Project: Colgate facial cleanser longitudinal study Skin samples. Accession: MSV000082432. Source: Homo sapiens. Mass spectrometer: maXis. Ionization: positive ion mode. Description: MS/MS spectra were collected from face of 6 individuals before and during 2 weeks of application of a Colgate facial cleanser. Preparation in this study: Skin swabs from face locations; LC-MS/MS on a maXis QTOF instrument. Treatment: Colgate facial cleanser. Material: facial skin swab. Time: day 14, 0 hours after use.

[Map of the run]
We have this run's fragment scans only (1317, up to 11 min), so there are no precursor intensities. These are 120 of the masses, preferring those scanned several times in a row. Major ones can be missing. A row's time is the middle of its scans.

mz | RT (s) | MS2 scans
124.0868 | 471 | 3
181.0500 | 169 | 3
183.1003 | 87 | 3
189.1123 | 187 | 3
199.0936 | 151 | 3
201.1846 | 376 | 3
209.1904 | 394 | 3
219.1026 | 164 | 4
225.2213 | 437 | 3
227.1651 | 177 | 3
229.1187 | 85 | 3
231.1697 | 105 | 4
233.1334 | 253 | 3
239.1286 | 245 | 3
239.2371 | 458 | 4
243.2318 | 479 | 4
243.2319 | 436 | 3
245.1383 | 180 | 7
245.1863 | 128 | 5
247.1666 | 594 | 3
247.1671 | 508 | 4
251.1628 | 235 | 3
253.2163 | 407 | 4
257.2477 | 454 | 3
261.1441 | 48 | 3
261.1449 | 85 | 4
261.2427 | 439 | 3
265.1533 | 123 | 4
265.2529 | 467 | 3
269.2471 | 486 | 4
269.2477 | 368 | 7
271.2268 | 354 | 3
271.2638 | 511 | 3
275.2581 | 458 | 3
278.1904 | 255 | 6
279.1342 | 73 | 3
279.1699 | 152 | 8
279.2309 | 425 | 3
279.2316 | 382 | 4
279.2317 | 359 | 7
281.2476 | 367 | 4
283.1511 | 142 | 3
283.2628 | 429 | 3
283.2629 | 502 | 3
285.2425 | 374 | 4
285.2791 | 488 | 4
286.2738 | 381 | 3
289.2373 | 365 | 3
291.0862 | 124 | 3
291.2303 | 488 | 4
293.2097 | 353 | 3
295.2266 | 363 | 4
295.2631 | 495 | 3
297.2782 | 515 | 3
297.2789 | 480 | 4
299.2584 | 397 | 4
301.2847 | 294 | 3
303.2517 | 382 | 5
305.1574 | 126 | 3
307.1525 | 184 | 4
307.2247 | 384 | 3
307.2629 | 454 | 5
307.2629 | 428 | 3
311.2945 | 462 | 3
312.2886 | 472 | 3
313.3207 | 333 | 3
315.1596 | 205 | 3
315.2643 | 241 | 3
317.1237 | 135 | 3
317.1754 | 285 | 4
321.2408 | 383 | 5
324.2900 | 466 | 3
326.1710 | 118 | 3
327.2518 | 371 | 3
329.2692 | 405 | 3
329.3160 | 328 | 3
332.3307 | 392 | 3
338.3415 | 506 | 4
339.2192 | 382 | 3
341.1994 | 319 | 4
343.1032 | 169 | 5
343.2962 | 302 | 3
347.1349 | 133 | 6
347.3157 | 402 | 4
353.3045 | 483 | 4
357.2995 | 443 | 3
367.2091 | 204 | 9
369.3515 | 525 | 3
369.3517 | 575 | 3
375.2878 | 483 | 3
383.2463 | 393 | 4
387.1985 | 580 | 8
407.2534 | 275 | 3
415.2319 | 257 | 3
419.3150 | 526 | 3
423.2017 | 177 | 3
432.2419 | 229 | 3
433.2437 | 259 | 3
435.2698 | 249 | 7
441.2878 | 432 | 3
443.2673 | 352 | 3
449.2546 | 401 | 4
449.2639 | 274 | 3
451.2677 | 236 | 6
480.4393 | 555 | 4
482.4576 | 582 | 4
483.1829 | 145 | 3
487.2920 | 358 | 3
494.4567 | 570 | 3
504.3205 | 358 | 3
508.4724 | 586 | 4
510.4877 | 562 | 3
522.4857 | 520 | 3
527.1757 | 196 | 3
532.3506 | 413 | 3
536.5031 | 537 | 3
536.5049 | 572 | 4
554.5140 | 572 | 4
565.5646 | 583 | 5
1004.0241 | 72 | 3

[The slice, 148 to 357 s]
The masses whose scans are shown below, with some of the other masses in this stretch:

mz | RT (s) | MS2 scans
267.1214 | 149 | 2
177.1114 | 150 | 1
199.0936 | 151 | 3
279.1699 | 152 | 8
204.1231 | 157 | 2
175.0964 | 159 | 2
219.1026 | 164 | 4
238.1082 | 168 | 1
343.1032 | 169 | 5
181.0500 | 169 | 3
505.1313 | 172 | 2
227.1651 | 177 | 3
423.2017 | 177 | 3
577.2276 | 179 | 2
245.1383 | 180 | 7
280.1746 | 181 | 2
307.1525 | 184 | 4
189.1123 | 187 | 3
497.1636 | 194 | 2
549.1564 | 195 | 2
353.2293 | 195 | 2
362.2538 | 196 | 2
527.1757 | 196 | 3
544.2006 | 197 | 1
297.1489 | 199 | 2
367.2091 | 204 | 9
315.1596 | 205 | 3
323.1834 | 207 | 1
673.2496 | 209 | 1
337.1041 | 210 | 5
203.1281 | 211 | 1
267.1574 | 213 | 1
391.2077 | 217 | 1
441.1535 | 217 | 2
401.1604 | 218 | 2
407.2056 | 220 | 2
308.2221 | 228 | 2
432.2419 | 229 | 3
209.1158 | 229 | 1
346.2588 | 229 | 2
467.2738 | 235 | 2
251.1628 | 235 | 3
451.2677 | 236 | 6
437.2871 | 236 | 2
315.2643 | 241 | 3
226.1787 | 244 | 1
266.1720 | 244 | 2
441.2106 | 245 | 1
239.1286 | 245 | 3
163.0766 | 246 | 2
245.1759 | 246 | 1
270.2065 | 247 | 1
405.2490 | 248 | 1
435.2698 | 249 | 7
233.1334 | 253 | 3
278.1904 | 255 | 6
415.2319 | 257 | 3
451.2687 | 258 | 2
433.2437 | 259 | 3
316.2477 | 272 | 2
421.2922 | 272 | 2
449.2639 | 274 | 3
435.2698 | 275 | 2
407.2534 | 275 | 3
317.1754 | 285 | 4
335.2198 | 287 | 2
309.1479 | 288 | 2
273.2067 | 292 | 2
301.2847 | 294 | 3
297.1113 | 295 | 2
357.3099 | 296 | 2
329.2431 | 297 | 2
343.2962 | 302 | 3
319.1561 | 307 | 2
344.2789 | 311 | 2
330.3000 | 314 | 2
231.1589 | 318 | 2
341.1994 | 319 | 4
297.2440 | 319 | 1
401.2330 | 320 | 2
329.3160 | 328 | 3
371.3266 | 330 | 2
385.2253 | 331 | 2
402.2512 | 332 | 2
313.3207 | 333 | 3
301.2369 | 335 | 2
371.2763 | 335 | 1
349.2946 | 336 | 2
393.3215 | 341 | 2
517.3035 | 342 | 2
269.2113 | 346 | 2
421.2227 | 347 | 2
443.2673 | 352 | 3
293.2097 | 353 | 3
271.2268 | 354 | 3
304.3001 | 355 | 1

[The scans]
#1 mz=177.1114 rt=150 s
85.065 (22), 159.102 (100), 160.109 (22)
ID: Composition C8H17O4+; not identified further. May be an in-source fragment. Confidence 0.91.
Fragment ions: 159.102 C8H15O3+ loss of H2O | 85.065 C5H9O+ loss of C3H8O3

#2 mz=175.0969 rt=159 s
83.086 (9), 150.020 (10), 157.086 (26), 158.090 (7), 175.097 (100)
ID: Likely formula C8H14O4 ([M+H]+, ion C8H15O4+). Confidence 0.94.
Structure candidates for C8H14O4 [M+H]+, most likely first: 36% Suberic acid, O=C(O)CCCCCCC(=O)O | 64% none of these
Fragment ions: 175.097 C8H15O4+ (precursor) | 157.086 C8H13O3+ loss of H2O | 83.086 C6H11+ loss of C2H4O4

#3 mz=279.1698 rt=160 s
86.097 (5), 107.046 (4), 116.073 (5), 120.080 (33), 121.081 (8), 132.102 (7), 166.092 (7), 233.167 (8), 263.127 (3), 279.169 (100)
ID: Likely formula C15H22N2O3 ([M+H]+, ion C15H23N2O3+). Confidence 0.94. Likely class: Carboxylic acids and derivatives.
Fragment ions: 279.169 C15H23N2O3+ (precursor) | 132.102 C6H14NO2+ | 120.080 C8H10N+ | 107.046 C2H7N2O3+ | 86.097 C5H12N+

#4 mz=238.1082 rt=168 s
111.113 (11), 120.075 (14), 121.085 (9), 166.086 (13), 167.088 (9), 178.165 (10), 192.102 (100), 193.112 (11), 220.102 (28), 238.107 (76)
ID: Likely formula C12H15NO4 ([M+H]+, ion C12H16NO4+). Confidence 0.95.
Structure candidates for C12H15NO4 [M+H]+, most likely first: 13% N-lactoyl-phenylalanine, CC(O)C(=O)NC(Cc1ccccc1)C(=O)O | 87% none of these
Fragment ions: 238.107 C12H16NO4+ (precursor) | 192.102 C11H14NO2+ loss of CH2O2 | 166.086 C9H12NO2+ loss of C3H4O2

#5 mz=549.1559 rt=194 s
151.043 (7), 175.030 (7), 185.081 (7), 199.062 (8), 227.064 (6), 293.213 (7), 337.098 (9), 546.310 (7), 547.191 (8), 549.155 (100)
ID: Best ion formula, uncertain: C24H30NaO13+. A better scan would help confirm this.

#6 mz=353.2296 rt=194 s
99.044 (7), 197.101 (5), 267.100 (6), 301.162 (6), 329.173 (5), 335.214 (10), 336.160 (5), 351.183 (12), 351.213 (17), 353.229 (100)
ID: Best ion formula, uncertain: C20H33O5+. A better scan would help confirm this.

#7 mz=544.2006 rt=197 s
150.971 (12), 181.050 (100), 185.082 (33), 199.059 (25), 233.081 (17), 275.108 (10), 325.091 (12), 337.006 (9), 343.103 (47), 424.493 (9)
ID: Likely formula C24H30O13 ([M+NH4]+, ion C24H34NO13+). Confidence 0.82.
Fragment ions: 343.103 C15H19O9+ | 337.006 C10H9O13+ | 325.091 C15H17O8+ | 275.108 C19H15O2+ | 233.081 C13H13O4+ | 199.059 C9H11O5+ | 185.082 C9H13O4+ | 181.050 C9H9O4+

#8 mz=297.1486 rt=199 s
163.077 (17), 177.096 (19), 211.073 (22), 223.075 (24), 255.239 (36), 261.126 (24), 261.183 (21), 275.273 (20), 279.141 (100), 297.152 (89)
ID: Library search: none. Formula: undetermined.

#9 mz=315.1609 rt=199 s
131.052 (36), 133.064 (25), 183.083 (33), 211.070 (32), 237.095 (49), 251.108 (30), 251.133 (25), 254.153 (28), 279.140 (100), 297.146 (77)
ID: Composition C19H23O4+; not identified further. A better scan would help confirm this. Some main peaks are unassigned, so the spectrum may be mixed.

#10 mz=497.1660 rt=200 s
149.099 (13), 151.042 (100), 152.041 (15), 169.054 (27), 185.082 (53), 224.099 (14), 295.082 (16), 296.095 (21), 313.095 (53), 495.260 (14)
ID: Composition C23H29O12+; not identified further. A better scan would help confirm this. Some main peaks are unassigned, so the spectrum may be mixed.

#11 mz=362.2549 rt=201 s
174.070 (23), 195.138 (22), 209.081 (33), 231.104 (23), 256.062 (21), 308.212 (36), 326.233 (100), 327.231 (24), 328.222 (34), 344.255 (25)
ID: Best ion formula, uncertain: C18H36NO6+. A better scan would help confirm this. Some main peaks are unassigned, so the spectrum may be mixed.

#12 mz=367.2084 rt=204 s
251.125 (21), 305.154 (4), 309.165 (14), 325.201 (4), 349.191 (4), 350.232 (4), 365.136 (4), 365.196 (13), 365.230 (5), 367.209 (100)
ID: Best ion formula, uncertain: C18H32NaO6+. Confidence 0.83.
Fragment ions: 367.209 C18H32NaO6+ (precursor) | 309.165 C15H26NaO5+ loss of C3H6O | 251.125 C12H20NaO4+

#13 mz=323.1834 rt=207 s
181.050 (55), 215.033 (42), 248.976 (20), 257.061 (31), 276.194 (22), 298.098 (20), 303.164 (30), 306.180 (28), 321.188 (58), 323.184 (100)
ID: Best ion formula, uncertain: C16H28NaO5+. This ion alone may not settle the call.

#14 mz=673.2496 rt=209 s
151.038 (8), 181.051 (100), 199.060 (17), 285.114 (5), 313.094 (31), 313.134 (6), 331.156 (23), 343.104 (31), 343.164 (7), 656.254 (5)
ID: Likely formula C34H40O14 ([M+H]+, ion C34H41O14+). Confidence 0.82. Likely class: Tannins. A better scan would help confirm this.
Fragment ions: 343.104 C15H19O9+ | 331.156 C19H23O5+ | 313.094 C14H17O8+ | 285.114 C17H17O4+ | 199.060 C9H11O5+ | 151.038 C8H7O3+

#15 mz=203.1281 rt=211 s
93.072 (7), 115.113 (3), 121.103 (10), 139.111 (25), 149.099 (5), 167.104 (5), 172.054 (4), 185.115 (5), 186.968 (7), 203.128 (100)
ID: Composition C10H19O4+; not identified further. A better scan would help confirm this.

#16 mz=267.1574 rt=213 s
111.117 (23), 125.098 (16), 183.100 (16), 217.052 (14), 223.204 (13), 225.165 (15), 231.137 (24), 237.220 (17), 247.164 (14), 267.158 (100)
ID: Composition C15H23O4+; not identified further. A better scan would help confirm this.

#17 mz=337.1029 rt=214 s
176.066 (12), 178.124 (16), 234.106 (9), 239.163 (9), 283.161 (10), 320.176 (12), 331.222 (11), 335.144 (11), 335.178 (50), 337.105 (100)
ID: Best ion formula, uncertain: C18H18NaO5+. This ion alone may not settle the call.

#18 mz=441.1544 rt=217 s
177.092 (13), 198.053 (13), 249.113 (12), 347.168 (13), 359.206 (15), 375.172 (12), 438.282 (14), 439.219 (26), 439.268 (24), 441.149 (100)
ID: Best ion formula, uncertain: C22H26NaO8+. A better scan would help confirm this.

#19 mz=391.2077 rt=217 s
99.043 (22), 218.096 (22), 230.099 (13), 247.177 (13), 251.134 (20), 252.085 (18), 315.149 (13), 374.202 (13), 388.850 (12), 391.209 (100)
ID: Best ion formula, uncertain: C20H32NaO6+. A better scan would help confirm this. Some main peaks are unassigned, so the spectrum may be mixed.

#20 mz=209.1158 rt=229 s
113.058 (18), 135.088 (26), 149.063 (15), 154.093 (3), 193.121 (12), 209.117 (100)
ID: Best ion formula, uncertain: C12H17O3+. May be an in-source fragment.

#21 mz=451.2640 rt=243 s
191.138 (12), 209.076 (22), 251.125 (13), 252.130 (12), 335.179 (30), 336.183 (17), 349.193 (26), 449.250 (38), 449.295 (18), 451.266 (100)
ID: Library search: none. Formula: undetermined.

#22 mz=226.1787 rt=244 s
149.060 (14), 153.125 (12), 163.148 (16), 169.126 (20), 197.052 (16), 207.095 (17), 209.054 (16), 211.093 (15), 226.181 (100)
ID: Best ion formula, uncertain: C13H24NO2+. A better scan would help confirm this.

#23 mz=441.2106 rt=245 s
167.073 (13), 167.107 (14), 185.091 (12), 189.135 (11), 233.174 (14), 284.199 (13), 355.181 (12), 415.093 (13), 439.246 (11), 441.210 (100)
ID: Best ion formula, uncertain: C20H34NaO9+. This ion alone may not settle the call.

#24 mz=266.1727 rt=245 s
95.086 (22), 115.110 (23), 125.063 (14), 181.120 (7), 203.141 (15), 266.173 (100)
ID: Likely formula C13H25NO3 ([M+Na]+, ion C13H25NNaO3+). This ion alone may not settle the call. Confidence 0.83.
Fragment ions: 266.173 C13H25NNaO3+ (precursor) | 203.141 C12H20NaO+ loss of CH5NO2 | 181.120 C9H18NaO2+ loss of C4H7NO | 95.086 C7H11+

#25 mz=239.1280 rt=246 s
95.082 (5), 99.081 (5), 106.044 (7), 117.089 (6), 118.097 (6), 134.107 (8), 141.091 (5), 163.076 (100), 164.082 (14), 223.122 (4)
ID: Likely formula C13H18O4 ([M+H]+, ion C13H19O4+). Confidence 0.93. Likely class: Benzene and substituted derivatives. A better scan would help confirm this.
Fragment ions: 163.076 C10H11O2+ loss of C3H8O2 | 141.091 C8H13O2+ loss of C5H6O2 | 99.081 C6H11O+

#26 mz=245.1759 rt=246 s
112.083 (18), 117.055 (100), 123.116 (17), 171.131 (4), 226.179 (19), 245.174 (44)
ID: Best ion formula, uncertain: C13H25O4+. A better scan would help confirm this. Confidence 0.72.
Fragment ions: 245.174 C13H25O4+ (precursor) | 123.116 C9H15+ | 117.055 C5H9O3+

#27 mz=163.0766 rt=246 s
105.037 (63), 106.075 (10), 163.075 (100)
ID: Best ion formula, uncertain: C10H11O2+. A better scan would help confirm this.

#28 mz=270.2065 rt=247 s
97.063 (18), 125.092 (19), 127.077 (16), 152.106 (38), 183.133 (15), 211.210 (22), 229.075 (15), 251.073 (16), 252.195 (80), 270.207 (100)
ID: Likely formula C15H27NO3 ([M+H]+, ion C15H28NO3+).

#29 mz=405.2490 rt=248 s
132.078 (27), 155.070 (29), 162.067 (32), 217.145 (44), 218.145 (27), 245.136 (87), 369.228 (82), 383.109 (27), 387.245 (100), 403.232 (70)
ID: Composition C20H37O8+; not identified further. A better scan would help confirm this.

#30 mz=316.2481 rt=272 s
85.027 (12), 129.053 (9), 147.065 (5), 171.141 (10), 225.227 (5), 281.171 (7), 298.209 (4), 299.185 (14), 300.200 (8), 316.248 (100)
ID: Best ion formula, uncertain: C17H34NO4+. A better scan would help confirm this.

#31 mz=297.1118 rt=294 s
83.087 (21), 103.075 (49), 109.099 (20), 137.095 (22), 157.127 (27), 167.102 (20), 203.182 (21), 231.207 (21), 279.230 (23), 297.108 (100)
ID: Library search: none. Formula: undetermined.

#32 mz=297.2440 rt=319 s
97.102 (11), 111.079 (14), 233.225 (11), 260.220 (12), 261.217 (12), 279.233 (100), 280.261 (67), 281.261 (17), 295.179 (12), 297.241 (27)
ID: Best ion formula, uncertain: C18H33O3+. Confidence 0.60.
Fragment ions: 297.241 C18H33O3+ (precursor) | 279.233 C18H31O2+ loss of H2O | 233.225 C17H29+ loss of CH2O2 + H2O | 111.079 C7H11O+ | 97.102 C7H13+

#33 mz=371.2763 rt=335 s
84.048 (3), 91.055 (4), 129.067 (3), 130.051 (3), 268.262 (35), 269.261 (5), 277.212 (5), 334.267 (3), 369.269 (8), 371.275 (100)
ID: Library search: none. Formula: undetermined. By mass alone: 91.055 C7H7+.

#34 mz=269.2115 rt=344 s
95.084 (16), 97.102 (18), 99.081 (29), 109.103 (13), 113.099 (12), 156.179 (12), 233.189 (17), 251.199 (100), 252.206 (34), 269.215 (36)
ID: Composition C16H29O3+; not identified further. Confidence 0.93.
Fragment ions: 251.199 C16H27O2+ loss of H2O | 233.189 C16H25O+ loss of 2 H2O | 99.081 C6H11O+ | 97.102 C7H13+ | 95.084 C7H11+

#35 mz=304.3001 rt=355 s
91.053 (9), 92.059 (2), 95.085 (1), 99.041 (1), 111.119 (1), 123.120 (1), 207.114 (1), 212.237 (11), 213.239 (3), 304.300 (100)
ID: [M]+ of C21H38N: Benzododecinium, CCCCCCCCCCCC[N+](C)(C)Cc1ccccc1, or an isomer much like it. Confidence 0.95. Likely class: Benzene and substituted derivatives.
Fragment ions: 304.300 C21H38N+ (precursor) | 212.237 C14H30N+ loss of C7H8 | 95.085 C7H11+ | 91.053 C7H7+

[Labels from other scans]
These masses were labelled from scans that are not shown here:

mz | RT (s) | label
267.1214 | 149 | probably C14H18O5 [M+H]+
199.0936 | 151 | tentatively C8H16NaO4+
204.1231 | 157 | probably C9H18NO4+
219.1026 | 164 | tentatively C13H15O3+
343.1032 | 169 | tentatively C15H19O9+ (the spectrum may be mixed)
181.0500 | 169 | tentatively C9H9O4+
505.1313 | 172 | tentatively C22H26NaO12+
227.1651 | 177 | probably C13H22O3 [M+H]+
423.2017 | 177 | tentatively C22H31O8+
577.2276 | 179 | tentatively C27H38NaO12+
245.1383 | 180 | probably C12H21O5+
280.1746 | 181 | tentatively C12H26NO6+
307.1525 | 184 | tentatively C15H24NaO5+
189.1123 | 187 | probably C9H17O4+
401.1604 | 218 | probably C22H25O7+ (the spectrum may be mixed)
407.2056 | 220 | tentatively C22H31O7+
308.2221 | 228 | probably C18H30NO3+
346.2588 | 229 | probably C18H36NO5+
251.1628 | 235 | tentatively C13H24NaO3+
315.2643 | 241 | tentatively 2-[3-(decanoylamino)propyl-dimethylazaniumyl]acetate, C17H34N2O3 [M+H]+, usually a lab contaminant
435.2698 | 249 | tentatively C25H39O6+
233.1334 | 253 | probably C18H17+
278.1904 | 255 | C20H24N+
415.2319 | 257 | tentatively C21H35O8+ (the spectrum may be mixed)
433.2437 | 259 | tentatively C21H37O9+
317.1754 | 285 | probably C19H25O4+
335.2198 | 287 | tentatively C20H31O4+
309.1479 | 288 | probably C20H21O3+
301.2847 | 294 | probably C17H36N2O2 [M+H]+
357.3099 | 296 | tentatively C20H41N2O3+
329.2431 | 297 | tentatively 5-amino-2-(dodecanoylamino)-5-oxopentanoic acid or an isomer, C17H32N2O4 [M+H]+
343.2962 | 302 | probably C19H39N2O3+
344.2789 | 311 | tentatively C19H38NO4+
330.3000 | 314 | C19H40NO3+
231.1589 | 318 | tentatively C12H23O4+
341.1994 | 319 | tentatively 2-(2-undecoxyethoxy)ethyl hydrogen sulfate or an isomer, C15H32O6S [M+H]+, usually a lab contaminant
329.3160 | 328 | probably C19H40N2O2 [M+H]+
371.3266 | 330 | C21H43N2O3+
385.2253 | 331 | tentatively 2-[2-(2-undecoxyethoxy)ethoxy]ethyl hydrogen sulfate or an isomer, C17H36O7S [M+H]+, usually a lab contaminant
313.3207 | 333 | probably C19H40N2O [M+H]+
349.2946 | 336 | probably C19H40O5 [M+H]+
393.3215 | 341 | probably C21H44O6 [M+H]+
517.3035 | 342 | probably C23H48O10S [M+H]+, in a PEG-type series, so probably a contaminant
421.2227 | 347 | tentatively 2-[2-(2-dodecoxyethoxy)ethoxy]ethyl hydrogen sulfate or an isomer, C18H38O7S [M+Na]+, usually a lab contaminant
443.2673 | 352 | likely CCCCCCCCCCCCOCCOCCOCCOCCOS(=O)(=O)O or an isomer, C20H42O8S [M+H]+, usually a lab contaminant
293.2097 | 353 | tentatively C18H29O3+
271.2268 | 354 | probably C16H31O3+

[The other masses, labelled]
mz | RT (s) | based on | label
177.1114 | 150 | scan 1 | C8H17O4+
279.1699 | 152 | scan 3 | probably C15H22N2O3 [M+H]+
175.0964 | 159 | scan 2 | probably C8H14O4 [M+H]+
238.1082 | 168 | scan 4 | probably C12H15NO4 [M+H]+
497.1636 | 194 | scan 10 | probably C23H29O12+ (the spectrum may be mixed)
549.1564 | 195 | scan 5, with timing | probably [M+Na]+ of the molecule that gives 544.2006 (C24H30O13)
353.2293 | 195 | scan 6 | tentatively C20H33O5+
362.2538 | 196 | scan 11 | tentatively C18H36NO6+ (the spectrum may be mixed)
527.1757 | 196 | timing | probably [M+H]+ of the molecule that gives 544.2006 (C24H30O13)
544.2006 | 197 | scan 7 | probably C24H30O13 [M+NH4]+
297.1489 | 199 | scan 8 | not assigned
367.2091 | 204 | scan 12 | tentatively C18H32NaO6+
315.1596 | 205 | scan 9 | probably C19H23O4+ (the spectrum may be mixed)
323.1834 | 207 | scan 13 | tentatively C16H28NaO5+
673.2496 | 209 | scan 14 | probably C34H40O14 [M+H]+
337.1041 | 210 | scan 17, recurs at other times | tentatively C18H18NaO5+ (perhaps background, or a peak's tail)
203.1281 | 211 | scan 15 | probably C10H19O4+
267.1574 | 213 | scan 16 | probably C15H23O4+
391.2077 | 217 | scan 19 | tentatively C20H32NaO6+ (the spectrum may be mixed)
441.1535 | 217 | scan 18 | tentatively C22H26NaO8+
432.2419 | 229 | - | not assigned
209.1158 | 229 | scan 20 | tentatively C12H17O3+
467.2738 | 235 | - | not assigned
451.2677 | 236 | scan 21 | not assigned
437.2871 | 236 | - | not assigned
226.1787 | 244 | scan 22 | tentatively C13H24NO2+
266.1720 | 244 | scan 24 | probably C13H25NO3 [M+Na]+
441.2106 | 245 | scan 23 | tentatively C20H34NaO9+
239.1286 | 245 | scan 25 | probably C13H18O4 [M+H]+
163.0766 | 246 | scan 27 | tentatively C10H11O2+
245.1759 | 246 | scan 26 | tentatively C13H25O4+
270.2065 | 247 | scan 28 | probably C15H27NO3 [M+H]+
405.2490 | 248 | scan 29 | probably C20H37O8+
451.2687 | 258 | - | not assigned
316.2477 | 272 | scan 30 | tentatively C17H34NO4+
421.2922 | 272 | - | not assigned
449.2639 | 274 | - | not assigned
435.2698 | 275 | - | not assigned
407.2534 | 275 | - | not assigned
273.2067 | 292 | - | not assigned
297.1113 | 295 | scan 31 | not assigned
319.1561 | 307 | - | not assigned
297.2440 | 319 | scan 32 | tentatively C18H33O3+
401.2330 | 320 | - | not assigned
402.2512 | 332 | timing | probably [M+NH4]+ of the molecule that gives 385.2253 (C17H36O7S), usually a lab contaminant
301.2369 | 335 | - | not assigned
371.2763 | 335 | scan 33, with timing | probably [M+Na]+ of the molecule that gives 349.2946 (C19H40O5)
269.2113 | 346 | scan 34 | C16H29O3+
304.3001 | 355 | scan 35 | Benzododecinium or an isomer, C21H38N [M]+, usually a lab contaminant

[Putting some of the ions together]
- At 197 s, 3 masses probably come from one molecule, C24H30O13: 544.2006 [M+NH4]+, 527.1757 [M+H]+ and 549.1564 [M+Na]+.
- At 331 s, 2 masses probably come from one molecule, tentatively 2-[2-(2-undecoxyethoxy)ethoxy]ethyl hydrogen sulfate or an isomer (C17H36O7S), usually a lab contaminant: 385.2253 [M+H]+ and 402.2512 [M+NH4]+.
- At 336 s, 2 masses probably come from one molecule, C19H40O5: 349.2946 [M+H]+ and 371.2763 [M+Na]+.